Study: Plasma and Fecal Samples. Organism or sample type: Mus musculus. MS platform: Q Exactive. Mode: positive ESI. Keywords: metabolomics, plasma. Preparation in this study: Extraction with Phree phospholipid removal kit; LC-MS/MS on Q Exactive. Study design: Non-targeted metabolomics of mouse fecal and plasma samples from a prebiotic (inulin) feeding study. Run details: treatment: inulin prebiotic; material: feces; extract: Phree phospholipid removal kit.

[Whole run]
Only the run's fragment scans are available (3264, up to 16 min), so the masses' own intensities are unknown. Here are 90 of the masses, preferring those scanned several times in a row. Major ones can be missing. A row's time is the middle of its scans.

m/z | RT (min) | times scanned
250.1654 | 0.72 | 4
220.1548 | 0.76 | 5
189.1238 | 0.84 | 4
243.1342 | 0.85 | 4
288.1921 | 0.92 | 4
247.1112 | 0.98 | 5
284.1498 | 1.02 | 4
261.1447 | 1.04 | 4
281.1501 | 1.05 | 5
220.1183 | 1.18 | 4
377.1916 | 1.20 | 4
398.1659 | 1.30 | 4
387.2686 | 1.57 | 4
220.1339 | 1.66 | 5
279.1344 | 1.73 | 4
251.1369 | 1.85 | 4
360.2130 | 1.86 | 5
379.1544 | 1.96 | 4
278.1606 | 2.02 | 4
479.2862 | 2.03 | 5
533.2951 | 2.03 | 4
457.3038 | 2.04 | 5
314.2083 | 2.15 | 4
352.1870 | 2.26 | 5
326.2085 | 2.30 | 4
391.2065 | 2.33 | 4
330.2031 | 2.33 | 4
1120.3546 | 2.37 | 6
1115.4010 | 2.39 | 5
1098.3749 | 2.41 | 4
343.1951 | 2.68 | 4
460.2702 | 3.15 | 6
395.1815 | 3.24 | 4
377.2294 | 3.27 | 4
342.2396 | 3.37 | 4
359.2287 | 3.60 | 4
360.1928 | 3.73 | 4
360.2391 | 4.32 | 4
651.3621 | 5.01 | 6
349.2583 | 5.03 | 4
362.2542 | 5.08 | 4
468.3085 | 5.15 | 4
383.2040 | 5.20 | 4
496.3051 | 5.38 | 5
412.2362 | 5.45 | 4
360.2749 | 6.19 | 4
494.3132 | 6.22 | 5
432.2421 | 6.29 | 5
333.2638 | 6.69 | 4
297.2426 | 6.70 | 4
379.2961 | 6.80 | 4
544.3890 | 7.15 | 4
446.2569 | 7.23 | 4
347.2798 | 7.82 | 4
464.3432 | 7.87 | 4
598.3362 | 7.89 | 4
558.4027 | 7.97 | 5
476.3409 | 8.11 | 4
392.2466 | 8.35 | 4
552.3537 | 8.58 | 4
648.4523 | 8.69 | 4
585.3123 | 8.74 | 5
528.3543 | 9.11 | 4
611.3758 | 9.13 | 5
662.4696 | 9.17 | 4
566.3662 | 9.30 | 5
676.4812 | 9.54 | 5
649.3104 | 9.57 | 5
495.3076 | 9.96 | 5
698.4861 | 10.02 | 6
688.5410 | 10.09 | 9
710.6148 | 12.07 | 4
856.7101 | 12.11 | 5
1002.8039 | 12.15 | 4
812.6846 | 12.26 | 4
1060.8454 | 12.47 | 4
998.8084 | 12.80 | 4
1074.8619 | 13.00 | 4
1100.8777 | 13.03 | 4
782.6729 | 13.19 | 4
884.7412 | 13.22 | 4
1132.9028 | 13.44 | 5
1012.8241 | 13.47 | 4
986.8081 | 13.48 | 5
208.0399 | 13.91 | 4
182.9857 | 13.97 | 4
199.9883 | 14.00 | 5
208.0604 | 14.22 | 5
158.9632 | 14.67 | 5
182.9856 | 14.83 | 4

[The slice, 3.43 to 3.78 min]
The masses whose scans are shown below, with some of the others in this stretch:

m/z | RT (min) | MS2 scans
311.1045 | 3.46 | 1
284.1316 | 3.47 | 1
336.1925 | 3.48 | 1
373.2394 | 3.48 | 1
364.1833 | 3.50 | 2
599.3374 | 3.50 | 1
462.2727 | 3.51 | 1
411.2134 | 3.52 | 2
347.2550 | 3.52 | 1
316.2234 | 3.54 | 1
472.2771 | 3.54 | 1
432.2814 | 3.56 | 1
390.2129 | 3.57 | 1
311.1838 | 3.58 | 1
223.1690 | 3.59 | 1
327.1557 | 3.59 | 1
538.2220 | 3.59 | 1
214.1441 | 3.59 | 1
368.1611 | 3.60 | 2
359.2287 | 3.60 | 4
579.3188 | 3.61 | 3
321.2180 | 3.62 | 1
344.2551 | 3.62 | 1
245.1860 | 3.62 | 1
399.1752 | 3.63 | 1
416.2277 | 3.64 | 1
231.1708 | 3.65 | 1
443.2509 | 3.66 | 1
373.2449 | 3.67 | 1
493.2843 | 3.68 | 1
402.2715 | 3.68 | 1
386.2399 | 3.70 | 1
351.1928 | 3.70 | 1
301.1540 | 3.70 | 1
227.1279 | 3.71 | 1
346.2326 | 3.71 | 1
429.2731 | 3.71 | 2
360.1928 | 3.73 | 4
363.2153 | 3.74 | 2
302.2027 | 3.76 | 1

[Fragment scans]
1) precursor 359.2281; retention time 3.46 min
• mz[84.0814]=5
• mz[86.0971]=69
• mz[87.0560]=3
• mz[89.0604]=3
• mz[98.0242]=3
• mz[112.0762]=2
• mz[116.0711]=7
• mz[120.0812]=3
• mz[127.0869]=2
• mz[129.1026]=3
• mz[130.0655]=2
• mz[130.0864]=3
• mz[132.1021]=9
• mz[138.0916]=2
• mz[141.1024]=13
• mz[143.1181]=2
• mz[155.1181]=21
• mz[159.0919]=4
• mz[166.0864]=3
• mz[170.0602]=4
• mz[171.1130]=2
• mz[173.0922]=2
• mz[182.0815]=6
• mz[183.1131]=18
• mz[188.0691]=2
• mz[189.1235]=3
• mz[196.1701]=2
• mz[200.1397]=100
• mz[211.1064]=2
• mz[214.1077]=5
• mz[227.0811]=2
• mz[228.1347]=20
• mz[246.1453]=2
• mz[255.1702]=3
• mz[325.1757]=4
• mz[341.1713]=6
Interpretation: Tentatively Asn-Leu-Ile, CCC(C)C(NC(=O)C(CC(C)C)NC(=O)C(N)CC(N)=O)C(=O)O or a related isomer (C16H30N4O5, [M+H]+). Confidence 0.52. Likely class: Polypeptides.
Fragment ions:
  m/z 84.0814 C5H10N+
  m/z 86.0971 C5H12N+
  m/z 116.0711 C5H10NO2+
  m/z 132.1021 C6H14NO2+
  m/z 141.1024 C7H13N2O+
  m/z 155.1181 C8H15N2O+
  m/z 159.0919 C10H11N2+
  m/z 170.0602 C11H8NO+
  m/z 182.0815 C9H12NO3+
  m/z 183.1131 C9H15N2O2+
  m/z 200.1397 C9H18N3O2+
  m/z 214.1077 C10H16NO4+
  m/z 228.1347 C10H18N3O3+

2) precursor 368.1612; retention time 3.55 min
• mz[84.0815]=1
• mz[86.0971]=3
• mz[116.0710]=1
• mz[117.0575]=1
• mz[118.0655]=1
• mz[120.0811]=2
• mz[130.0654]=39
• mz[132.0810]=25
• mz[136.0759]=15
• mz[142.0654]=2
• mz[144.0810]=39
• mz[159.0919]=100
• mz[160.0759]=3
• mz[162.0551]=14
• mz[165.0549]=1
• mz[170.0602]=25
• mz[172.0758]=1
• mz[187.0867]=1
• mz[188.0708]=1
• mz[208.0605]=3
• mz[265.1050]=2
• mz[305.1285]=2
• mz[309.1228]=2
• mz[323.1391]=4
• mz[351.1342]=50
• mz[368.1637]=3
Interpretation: [M+H]+ of C20H21N3O4; probably Tryptophyltyrosine, NC(Cc1c[nH]c2ccccc12)C(=O)NC(Cc1ccc(O)cc1)C(=O)O or a near isomer. Confidence 0.72. Likely class: Carboxylic acids and derivatives.
Fragment ions:
  m/z 130.0654 C9H8N+
  m/z 132.0810 C9H10N+
  m/z 136.0759 C8H10NO+
  m/z 144.0810 C10H10N+
  m/z 159.0919 C10H11N2+
  m/z 162.0551 C9H8NO2+
  m/z 170.0602 C11H8NO+
  m/z 351.1342 C20H19N2O4+ (NH3 lost)
  m/z 368.1637 C20H22N3O4+ (precursor)

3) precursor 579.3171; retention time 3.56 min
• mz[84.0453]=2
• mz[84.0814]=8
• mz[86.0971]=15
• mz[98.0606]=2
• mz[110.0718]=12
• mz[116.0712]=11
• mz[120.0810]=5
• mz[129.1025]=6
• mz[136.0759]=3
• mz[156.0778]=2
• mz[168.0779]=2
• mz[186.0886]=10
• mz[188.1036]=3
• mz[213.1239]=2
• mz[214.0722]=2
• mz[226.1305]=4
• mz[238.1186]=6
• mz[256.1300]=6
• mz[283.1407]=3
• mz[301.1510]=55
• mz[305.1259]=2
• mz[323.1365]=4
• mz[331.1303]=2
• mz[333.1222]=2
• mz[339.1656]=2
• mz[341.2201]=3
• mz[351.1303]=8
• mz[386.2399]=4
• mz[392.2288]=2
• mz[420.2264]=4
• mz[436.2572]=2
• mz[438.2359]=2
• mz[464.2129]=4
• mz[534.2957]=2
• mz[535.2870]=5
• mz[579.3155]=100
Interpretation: Low-mass fragments fit 120.0810 C8H10N+, 116.0712 C5H10NO2+, 86.0971 C5H12N+, 84.0814 C5H10N+.

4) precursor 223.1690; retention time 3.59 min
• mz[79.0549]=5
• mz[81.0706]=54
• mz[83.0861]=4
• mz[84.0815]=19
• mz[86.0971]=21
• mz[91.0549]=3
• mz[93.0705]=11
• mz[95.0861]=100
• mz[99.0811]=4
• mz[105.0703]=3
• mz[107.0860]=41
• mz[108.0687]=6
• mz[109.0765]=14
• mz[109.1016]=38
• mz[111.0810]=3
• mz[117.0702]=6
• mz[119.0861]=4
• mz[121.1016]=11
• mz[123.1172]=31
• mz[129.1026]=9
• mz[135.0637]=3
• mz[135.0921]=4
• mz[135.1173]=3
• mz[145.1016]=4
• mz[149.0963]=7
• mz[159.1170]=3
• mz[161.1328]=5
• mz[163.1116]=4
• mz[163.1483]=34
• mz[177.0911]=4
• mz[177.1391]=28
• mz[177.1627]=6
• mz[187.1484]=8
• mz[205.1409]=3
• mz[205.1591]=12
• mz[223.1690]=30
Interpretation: Losses from the precursor: H2O to 205.1591, C2H4O2 to 163.1483. Low-mass fragments fit 163.1483 C12H19+, 161.1328 C12H17+, 123.1172 C9H15+, 121.1016 C9H13+, 109.1016 C8H13+, 107.0860 C8H11+, 95.0861 C7H11+, 93.0705 C7H9+, 86.0971 C5H12N+, 81.0706 C6H9+, 79.0549 C6H7+.

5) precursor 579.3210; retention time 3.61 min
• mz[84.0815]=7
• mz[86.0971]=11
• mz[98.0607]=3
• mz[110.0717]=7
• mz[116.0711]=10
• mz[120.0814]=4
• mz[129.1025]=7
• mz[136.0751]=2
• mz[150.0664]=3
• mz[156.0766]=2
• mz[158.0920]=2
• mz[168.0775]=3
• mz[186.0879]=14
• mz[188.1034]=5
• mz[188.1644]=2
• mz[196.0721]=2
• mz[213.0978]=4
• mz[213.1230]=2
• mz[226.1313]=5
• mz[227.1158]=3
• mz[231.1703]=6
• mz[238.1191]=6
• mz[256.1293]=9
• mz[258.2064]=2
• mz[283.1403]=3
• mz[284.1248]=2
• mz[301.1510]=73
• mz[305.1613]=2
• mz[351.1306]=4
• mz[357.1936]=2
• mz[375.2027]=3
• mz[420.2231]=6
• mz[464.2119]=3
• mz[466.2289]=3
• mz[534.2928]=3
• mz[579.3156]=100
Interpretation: Low-mass fragments fit 120.0814 C8H10N+, 116.0711 C5H10NO2+, 86.0971 C5H12N+, 84.0815 C5H10N+.

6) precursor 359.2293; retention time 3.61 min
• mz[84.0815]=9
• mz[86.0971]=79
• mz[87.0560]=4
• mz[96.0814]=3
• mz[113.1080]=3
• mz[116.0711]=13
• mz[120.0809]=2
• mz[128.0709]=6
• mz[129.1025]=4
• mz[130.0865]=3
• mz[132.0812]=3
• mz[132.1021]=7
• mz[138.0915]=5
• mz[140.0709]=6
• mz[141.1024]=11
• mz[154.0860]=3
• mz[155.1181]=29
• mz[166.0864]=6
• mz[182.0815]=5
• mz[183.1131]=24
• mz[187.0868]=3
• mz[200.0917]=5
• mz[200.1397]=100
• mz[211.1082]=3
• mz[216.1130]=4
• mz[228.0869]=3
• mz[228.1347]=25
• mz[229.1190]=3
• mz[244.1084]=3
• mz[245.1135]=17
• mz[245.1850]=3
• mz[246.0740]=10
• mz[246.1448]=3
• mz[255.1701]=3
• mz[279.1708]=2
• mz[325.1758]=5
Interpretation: Tentatively Asn-Leu-Ile, CCC(C)C(NC(=O)C(CC(C)C)NC(=O)C(N)CC(N)=O)C(=O)O or a related isomer (C16H30N4O5, [M+H]+). Confidence 0.52. Likely class: Polypeptides.
Fragment ions:
  m/z 84.0815 C5H10N+
  m/z 86.0971 C5H12N+
  m/z 87.0560 C3H7N2O+
  m/z 116.0711 C5H10NO2+
  m/z 128.0709 C6H10NO2+
  m/z 129.1025 C6H13N2O+
  m/z 132.1021 C6H14NO2+
  m/z 138.0915 C8H12NO+
  m/z 140.0709 C7H10NO2+
  m/z 141.1024 C7H13N2O+
  m/z 155.1181 C8H15N2O+
  m/z 166.0864 C9H12NO2+
  m/z 182.0815 C9H12NO3+
  m/z 183.1131 C9H15N2O2+
  m/z 200.0917 C9H14NO4+
  m/z 200.1397 C9H18N3O2+
  m/z 228.1347 C10H18N3O3+
  m/z 245.1135 C10H17N2O5+

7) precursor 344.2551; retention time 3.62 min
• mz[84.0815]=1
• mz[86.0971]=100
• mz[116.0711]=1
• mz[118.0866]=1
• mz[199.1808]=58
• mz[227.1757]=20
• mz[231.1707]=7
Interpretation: C17H34N3O4+; most likely C17H33N3O4 as [M+H]+. No structure assigned. Confidence 1.00.
Fragment ions:
  m/z 86.0971 C5H12N+
  m/z 199.1808 C11H23N2O+
  m/z 227.1757 C12H23N2O2+
  m/z 231.1707 C11H23N2O3+
Structure candidates for C17H33N3O4 [M+H]+, most likely first:
  Ile-Ile-Val, CCC(C)C(N)C(=O)NC(C(=O)NC(C(=O)O)C(C)C)C(C)CC (18%)
  Leu-Ile-Val, CCC(C)C(NC(=O)C(N)CC(C)C)C(=O)NC(C(=O)O)C(C)C (7%)
  Ile-Leu-Val, CCC(C)C(N)C(=O)NC(CC(C)C)C(=O)NC(C(=O)O)C(C)C (7%)
  Leu-Leu-Val, CC(C)CC(N)C(=O)NC(CC(C)C)C(=O)NC(C(=O)O)C(C)C (5%)
  not listed (63%)

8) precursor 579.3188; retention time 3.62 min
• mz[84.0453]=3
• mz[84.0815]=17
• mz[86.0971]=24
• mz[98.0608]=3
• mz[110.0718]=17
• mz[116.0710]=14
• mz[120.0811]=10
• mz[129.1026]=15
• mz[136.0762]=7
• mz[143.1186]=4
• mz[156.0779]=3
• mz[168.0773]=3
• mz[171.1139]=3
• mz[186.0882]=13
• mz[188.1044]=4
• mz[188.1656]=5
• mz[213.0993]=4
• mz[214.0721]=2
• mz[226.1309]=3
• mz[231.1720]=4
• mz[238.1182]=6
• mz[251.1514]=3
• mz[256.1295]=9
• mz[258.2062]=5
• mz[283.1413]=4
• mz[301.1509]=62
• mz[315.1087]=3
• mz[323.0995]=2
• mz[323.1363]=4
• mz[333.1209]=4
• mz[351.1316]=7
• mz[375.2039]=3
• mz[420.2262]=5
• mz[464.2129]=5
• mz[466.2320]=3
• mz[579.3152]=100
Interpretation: C30H44N4NaO6+; most likely C15H22N2O3 as [2M+Na]+. No structure assigned. Another ion of the same compound would help confirm this. Confidence 0.73.
Fragment ions:
  m/z 84.0453 C4H6NO+
  m/z 84.0815 C5H10N+
  m/z 86.0971 C5H12N+
  m/z 98.0608 C5H8NO+
  m/z 110.0718 C5H8N3+
  m/z 116.0710 C5H10NO2+
  m/z 120.0811 C8H10N+
  m/z 129.1026 C6H13N2O+
  m/z 136.0762 C8H10NO+
  m/z 143.1186 C7H15N2O+
  m/z 168.0773 C7H10N3O2+
  m/z 171.1139 C8H15N2O2+
  m/z 186.0882 C7H12N3O3+
  m/z 188.1656 C10H22NO2+
  m/z 226.1309 C12H17N3Na+
  m/z 256.1295 C11H18N3O4+
  m/z 258.2062 C14H28NO3+
  m/z 301.1509 C12H21N4O5+
  m/z 420.2262 C23H31N3NaO3+
  m/z 466.2320 C24H33N3NaO5+
  m/z 579.3152 C30H44N4NaO6+ (precursor)

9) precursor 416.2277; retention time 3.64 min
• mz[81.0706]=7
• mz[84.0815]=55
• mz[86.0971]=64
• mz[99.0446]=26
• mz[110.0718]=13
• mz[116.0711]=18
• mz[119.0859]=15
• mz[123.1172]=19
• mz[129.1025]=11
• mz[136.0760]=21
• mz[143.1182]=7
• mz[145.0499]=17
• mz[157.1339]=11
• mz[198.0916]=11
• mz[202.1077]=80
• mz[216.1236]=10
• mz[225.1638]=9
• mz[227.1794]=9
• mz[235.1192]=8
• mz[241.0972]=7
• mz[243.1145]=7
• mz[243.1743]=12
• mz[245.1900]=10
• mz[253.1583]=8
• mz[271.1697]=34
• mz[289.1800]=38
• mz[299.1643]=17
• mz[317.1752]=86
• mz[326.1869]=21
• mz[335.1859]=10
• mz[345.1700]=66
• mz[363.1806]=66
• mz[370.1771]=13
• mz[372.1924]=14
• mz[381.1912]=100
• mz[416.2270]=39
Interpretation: The ion is C20H34NO8+. Confidence 0.99.
Fragment ions:
  m/z 81.0706 C6H9+
  m/z 99.0446 C5H7O2+
  m/z 119.0859 C9H11+
  m/z 123.1172 C9H15+
  m/z 145.0499 C6H9O4+
  m/z 198.0916 C13H12NO+
  m/z 202.1077 C9H16NO4+
  m/z 216.1236 C10H18NO4+
  m/z 225.1638 C17H21+
  m/z 227.1794 C17H23+
  m/z 235.1192 C10H19O6+
  m/z 243.1743 C17H23O+
  m/z 245.1900 C17H25O+
  m/z 253.1583 C18H21O+
  m/z 271.1697 C18H23O2+
  m/z 289.1800 C18H25O3+
  m/z 299.1643 C19H23O3+
  m/z 317.1752 C19H25O4+
  m/z 335.1859 C19H27O5+
  m/z 345.1700 C20H25O5+
  m/z 363.1806 C20H27O6+ (2 H2O + NH3 lost)
  m/z 381.1912 C20H29O7+ (H2O + NH3 lost)
  m/z 416.2270 C20H34NO8+ (precursor)

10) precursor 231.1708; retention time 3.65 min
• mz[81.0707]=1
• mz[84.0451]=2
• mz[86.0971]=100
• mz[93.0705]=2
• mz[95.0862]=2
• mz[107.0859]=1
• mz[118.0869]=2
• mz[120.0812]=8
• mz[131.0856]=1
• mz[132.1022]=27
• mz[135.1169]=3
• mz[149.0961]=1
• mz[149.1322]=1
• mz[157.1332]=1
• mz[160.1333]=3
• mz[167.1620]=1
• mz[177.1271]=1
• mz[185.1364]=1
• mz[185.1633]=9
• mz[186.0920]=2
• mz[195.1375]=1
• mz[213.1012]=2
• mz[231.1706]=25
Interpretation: The ion is C11H23N2O3+. Confidence 1.00. Likely class: Carboxylic acids and derivatives. May be an in-source fragment.
Fragment ions:
  m/z 86.0971 C5H12N+
  m/z 120.0812 C8H10N+
  m/z 132.1022 C6H14NO2+ (C5H9NO lost)
  m/z 231.1706 C11H23N2O3+ (precursor)

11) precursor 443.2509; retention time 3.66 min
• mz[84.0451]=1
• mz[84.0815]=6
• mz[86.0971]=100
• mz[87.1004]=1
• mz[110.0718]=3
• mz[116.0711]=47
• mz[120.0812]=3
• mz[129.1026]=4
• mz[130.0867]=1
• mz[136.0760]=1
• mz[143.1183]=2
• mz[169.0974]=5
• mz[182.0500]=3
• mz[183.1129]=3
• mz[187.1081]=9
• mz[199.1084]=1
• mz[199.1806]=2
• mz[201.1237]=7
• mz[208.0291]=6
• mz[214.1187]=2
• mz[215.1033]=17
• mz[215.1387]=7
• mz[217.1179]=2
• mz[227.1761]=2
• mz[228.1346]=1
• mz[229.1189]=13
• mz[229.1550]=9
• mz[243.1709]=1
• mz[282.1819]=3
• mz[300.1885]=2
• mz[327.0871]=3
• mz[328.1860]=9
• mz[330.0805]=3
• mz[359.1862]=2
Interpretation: C20H35N4O7+; most likely C20H34N4O7 as [M+H]+. No structure assigned. Confidence 0.98.
Fragment ions:
  m/z 84.0815 C5H10N+
  m/z 86.0971 C5H12N+
  m/z 116.0711 C5H10NO2+
  m/z 129.1026 C6H13N2O+
  m/z 169.0974 C8H13N2O2+
  m/z 187.1081 C8H15N2O3+
  m/z 201.1237 C9H17N2O3+
  m/z 215.1033 C9H15N2O4+
  m/z 215.1387 C10H19N2O3+
  m/z 229.1189 C10H17N2O4+
  m/z 229.1550 C11H21N2O3+
  m/z 328.1860 C15H26N3O5+

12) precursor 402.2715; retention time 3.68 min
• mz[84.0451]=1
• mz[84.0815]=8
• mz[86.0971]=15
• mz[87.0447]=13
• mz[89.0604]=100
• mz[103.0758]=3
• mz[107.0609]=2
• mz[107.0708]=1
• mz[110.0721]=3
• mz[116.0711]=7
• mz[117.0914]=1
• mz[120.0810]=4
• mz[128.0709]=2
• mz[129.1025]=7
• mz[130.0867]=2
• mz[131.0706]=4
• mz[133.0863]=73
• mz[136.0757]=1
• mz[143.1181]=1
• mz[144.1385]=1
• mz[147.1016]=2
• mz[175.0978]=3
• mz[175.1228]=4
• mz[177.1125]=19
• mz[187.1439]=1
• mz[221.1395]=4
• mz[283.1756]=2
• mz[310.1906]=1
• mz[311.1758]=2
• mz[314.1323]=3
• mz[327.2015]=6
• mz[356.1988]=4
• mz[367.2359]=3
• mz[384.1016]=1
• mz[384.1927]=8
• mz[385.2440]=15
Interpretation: C17H40NO9+; most likely C17H36O9 as [M+NH4]+. No structure assigned. Confidence 0.94. Likely class: Organooxygen compounds.
Fragment ions:
  m/z 87.0447 C4H7O2+
  m/z 89.0604 C4H9O2+
  m/z 131.0706 C6H11O3+
  m/z 133.0863 C6H13O3+
  m/z 177.1125 C8H17O4+
  m/z 327.2015 C14H31O8+ (C3H9NO lost)
  m/z 385.2440 C17H37O9+ (NH3 lost)
Structure candidates for C17H36O9 [M+NH4]+, most likely first:
  COCCOCCOCCOCCOCCOCCOCCOCCO (23%)
  OCCOCCOCCOCCCOCCOCCOCCOCCO (in silico) (6%)
  OCCOCCOCCCOCCOCCOCCOCCOCCO (in silico) (3%)
  not listed (68%)

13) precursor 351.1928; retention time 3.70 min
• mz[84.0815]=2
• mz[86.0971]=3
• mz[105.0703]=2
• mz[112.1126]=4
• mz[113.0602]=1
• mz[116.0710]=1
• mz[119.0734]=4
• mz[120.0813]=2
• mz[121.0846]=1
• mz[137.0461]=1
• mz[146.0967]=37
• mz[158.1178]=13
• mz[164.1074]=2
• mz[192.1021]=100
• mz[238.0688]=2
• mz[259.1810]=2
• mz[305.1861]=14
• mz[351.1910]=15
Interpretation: C18H27N2O5+; most likely C18H26N2O5 as [M+H]+. No structure assigned. Confidence 0.98. Likely class: Carboxylic acids and derivatives.
Fragment ions:
  m/z 112.1126 C7H14N+
  m/z 146.0967 C10H12N+
  m/z 158.1178 C8H16NO2+
  m/z 192.1021 C11H14NO2+
  m/z 305.1861 C17H25N2O3+ (CH2O2 lost)
  m/z 351.1910 C18H27N2O5+ (precursor)
Structure candidates for C18H26N2O5 [M+H]+, most likely first:
  CC(C)CC(NC(=O)C(C)NC(Cc1ccccc1)C(=O)O)C(=O)O (in silico) (7%)
  CCC(C)C(NC(=O)C(C)NC(Cc1ccccc1)C(=O)O)C(=O)O (in silico) (6%)
  not listed (87%)

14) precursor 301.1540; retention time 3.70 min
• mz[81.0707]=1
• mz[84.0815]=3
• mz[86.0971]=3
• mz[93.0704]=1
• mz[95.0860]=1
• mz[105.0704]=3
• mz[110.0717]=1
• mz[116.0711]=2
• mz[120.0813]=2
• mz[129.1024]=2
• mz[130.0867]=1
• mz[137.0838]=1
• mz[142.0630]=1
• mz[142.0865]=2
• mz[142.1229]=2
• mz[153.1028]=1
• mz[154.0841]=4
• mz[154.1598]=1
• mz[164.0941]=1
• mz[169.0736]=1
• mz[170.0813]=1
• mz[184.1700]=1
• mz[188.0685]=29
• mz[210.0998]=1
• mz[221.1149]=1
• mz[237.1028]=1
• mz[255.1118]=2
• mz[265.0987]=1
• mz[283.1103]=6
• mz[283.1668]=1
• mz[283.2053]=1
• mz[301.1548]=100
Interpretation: C15H22N2NaO3+; most likely C15H22N2O3 as [M+Na]+. No structure assigned. Confidence 0.87. Likely class: Carboxylic acids and derivatives.
Fragment ions:
  m/z 84.0815 C5H10N+
  m/z 86.0971 C5H12N+
  m/z 105.0704 C8H9+
  m/z 116.0711 C5H10NO2+
  m/z 120.0813 C8H10N+
  m/z 129.1024 C6H13N2O+
  m/z 142.0630 C8H9NNa+
  m/z 142.0865 C7H12NO2+
  m/z 142.1229 C8H16NO+
  m/z 154.0841 C6H13NNaO2+
  m/z 169.0736 C9H10N2Na+
  m/z 188.0685 C9H11NNaO2+
  m/z 255.1118 C13H16N2NaO2+ (C2H6O lost)
  m/z 301.1548 C15H22N2NaO3+ (precursor)

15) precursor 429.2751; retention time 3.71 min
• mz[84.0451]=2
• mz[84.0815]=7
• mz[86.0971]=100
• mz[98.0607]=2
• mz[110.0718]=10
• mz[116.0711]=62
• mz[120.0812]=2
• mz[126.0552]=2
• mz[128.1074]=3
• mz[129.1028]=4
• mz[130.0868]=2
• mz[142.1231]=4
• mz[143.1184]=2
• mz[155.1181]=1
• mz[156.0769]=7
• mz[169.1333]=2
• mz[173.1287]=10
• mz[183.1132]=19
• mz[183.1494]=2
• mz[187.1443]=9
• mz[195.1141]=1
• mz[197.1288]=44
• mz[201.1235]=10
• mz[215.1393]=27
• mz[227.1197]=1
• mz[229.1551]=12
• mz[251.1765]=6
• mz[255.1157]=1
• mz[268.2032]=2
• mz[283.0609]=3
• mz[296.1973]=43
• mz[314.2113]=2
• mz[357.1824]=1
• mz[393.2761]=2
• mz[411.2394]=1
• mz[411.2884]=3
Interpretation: Low-mass fragments fit 156.0769 C6H10N3O2+, 116.0711 C5H10NO2+, 86.0971 C5H12N+, 84.0815 C5H10N+.

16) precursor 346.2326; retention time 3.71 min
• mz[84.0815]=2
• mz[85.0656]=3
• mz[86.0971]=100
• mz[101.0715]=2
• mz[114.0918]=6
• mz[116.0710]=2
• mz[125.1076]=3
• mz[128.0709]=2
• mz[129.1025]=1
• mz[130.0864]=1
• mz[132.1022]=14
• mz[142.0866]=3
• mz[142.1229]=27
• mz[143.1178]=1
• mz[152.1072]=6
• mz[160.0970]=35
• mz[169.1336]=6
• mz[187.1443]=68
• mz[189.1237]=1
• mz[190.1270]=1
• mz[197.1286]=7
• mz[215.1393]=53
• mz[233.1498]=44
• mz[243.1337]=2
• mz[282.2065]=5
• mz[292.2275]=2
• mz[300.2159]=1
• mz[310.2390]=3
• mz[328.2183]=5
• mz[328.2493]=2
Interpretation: C16H32N3O5+; most likely C16H31N3O5 as [M+H]+. No structure assigned. Confidence 0.94. Likely class: Polypeptides.
Fragment ions:
  m/z 86.0971 C5H12N+
  m/z 114.0918 C6H12NO+
  m/z 132.1022 C6H14NO2+
  m/z 142.1229 C8H16NO+
  m/z 152.1072 C9H14NO+
  m/z 160.0970 C7H14NO3+
  m/z 169.1336 C9H17N2O+
  m/z 187.1443 C9H19N2O2+
  m/z 197.1286 C10H17N2O2+
  m/z 215.1393 C10H19N2O3+
  m/z 233.1498 C10H21N2O4+
Structure candidates for C16H31N3O5 [M+H]+, most likely first:
  Thr-Ile-Ile, CCC(C)C(NC(=O)C(NC(=O)C(N)C(C)O)C(C)CC)C(=O)O (13%)
  Thr-Ile-Leu, CCC(C)C(NC(=O)C(N)C(C)O)C(=O)NC(CC(C)C)C(=O)O (7%)
  Thr-Leu-Ile, CCC(C)C(NC(=O)C(CC(C)C)NC(=O)C(N)C(C)O)C(=O)O (5%)
  not listed (75%)

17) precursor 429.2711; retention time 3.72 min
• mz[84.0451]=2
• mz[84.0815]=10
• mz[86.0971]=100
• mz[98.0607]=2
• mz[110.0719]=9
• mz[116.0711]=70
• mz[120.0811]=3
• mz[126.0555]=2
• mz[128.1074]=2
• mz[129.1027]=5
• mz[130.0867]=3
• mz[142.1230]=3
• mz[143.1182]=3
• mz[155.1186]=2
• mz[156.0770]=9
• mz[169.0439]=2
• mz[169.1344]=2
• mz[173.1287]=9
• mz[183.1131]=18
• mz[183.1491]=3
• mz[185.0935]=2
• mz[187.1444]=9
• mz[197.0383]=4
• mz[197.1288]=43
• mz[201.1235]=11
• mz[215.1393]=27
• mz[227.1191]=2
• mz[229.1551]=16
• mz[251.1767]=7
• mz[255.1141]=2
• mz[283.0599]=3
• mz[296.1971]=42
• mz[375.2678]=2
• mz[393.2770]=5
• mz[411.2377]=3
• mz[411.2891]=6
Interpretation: The ion is C20H37N4O6+. Confidence 1.00.
Fragment ions:
  m/z 84.0815 C5H10N+
  m/z 86.0971 C5H12N+
  m/z 110.0719 C5H8N3+
  m/z 116.0711 C5H10NO2+
  m/z 129.1027 C6H13N2O+
  m/z 156.0770 C6H10N3O2+
  m/z 173.1287 C8H17N2O2+
  m/z 183.1131 C9H15N2O2+
  m/z 187.1444 C9H19N2O2+
  m/z 197.1288 C10H17N2O2+
  m/z 201.1235 C9H17N2O3+
  m/z 215.1393 C10H19N2O3+
  m/z 229.1551 C11H21N2O3+
  m/z 251.1767 C14H23N2O2+
  m/z 296.1971 C15H26N3O3+

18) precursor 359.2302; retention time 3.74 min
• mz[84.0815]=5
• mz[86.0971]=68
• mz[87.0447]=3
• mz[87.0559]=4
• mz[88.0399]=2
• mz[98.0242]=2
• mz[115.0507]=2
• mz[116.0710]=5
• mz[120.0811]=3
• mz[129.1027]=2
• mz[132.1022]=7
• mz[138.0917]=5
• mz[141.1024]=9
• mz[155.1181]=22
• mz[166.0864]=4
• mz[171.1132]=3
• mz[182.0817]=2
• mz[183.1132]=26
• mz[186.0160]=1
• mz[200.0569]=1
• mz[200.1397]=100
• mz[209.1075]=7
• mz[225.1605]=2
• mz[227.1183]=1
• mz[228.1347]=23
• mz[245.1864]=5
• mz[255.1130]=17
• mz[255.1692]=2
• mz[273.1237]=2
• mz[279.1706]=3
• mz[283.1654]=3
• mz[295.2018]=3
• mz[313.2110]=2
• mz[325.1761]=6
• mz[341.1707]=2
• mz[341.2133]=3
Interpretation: Tentatively Asn-Leu-Ile, CCC(C)C(NC(=O)C(CC(C)C)NC(=O)C(N)CC(N)=O)C(=O)O or a related isomer (C16H30N4O5, [M+H]+). Confidence 0.52. Likely class: Polypeptides.
Fragment ions:
  m/z 84.0815 C5H10N+
  m/z 86.0971 C5H12N+
  m/z 87.0559 C3H7N2O+
  m/z 116.0710 C5H10NO2+
  m/z 132.1022 C6H14NO2+
  m/z 138.0917 C8H12NO+
  m/z 141.1024 C7H13N2O+
  m/z 155.1181 C8H15N2O+
  m/z 166.0864 C9H12NO2+
  m/z 183.1132 C9H15N2O2+
  m/z 200.1397 C9H18N3O2+
  m/z 228.1347 C10H18N3O3+
  m/z 245.1864 C12H25N2O3+

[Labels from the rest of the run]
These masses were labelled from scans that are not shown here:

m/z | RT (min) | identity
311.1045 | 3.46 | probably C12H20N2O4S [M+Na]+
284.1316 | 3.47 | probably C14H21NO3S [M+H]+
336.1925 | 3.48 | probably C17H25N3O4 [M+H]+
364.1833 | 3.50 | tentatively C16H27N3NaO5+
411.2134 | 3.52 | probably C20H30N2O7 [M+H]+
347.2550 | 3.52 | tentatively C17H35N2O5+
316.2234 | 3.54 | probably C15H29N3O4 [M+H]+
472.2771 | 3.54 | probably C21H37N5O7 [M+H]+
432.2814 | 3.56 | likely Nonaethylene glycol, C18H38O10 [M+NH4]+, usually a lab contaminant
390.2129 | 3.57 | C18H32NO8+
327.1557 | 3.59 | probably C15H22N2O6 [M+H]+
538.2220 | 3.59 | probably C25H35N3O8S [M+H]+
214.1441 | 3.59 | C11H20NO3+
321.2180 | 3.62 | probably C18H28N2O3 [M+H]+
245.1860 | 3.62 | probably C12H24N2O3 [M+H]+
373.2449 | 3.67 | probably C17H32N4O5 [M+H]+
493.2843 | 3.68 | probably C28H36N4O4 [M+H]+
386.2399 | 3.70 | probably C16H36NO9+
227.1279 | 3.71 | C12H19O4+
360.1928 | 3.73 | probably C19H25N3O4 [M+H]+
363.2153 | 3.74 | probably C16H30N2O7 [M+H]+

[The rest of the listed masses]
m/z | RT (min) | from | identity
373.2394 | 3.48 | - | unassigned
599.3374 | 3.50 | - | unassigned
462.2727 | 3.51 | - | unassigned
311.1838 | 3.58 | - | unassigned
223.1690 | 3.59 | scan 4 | unassigned
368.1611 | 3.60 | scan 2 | likely Tryptophyltyrosine or an isomer, C20H21N3O4 [M+H]+
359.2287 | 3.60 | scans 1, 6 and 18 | tentatively Asn-Leu-Ile or an isomer, C16H30N4O5 [M+H]+
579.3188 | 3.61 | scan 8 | probably C15H22N2O3 [2M+Na]+
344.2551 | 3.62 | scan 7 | probably C17H33N3O4 [M+H]+
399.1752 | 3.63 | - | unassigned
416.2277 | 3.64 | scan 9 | C20H34NO8+
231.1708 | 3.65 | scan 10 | C11H23N2O3+
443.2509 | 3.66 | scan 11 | probably C20H34N4O7 [M+H]+
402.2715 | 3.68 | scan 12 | probably C17H36O9 [M+NH4]+
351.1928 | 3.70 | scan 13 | probably C18H26N2O5 [M+H]+
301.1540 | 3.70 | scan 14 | probably C15H22N2O3 [M+Na]+
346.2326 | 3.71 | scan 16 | probably C16H31N3O5 [M+H]+
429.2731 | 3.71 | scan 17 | C20H37N4O6+
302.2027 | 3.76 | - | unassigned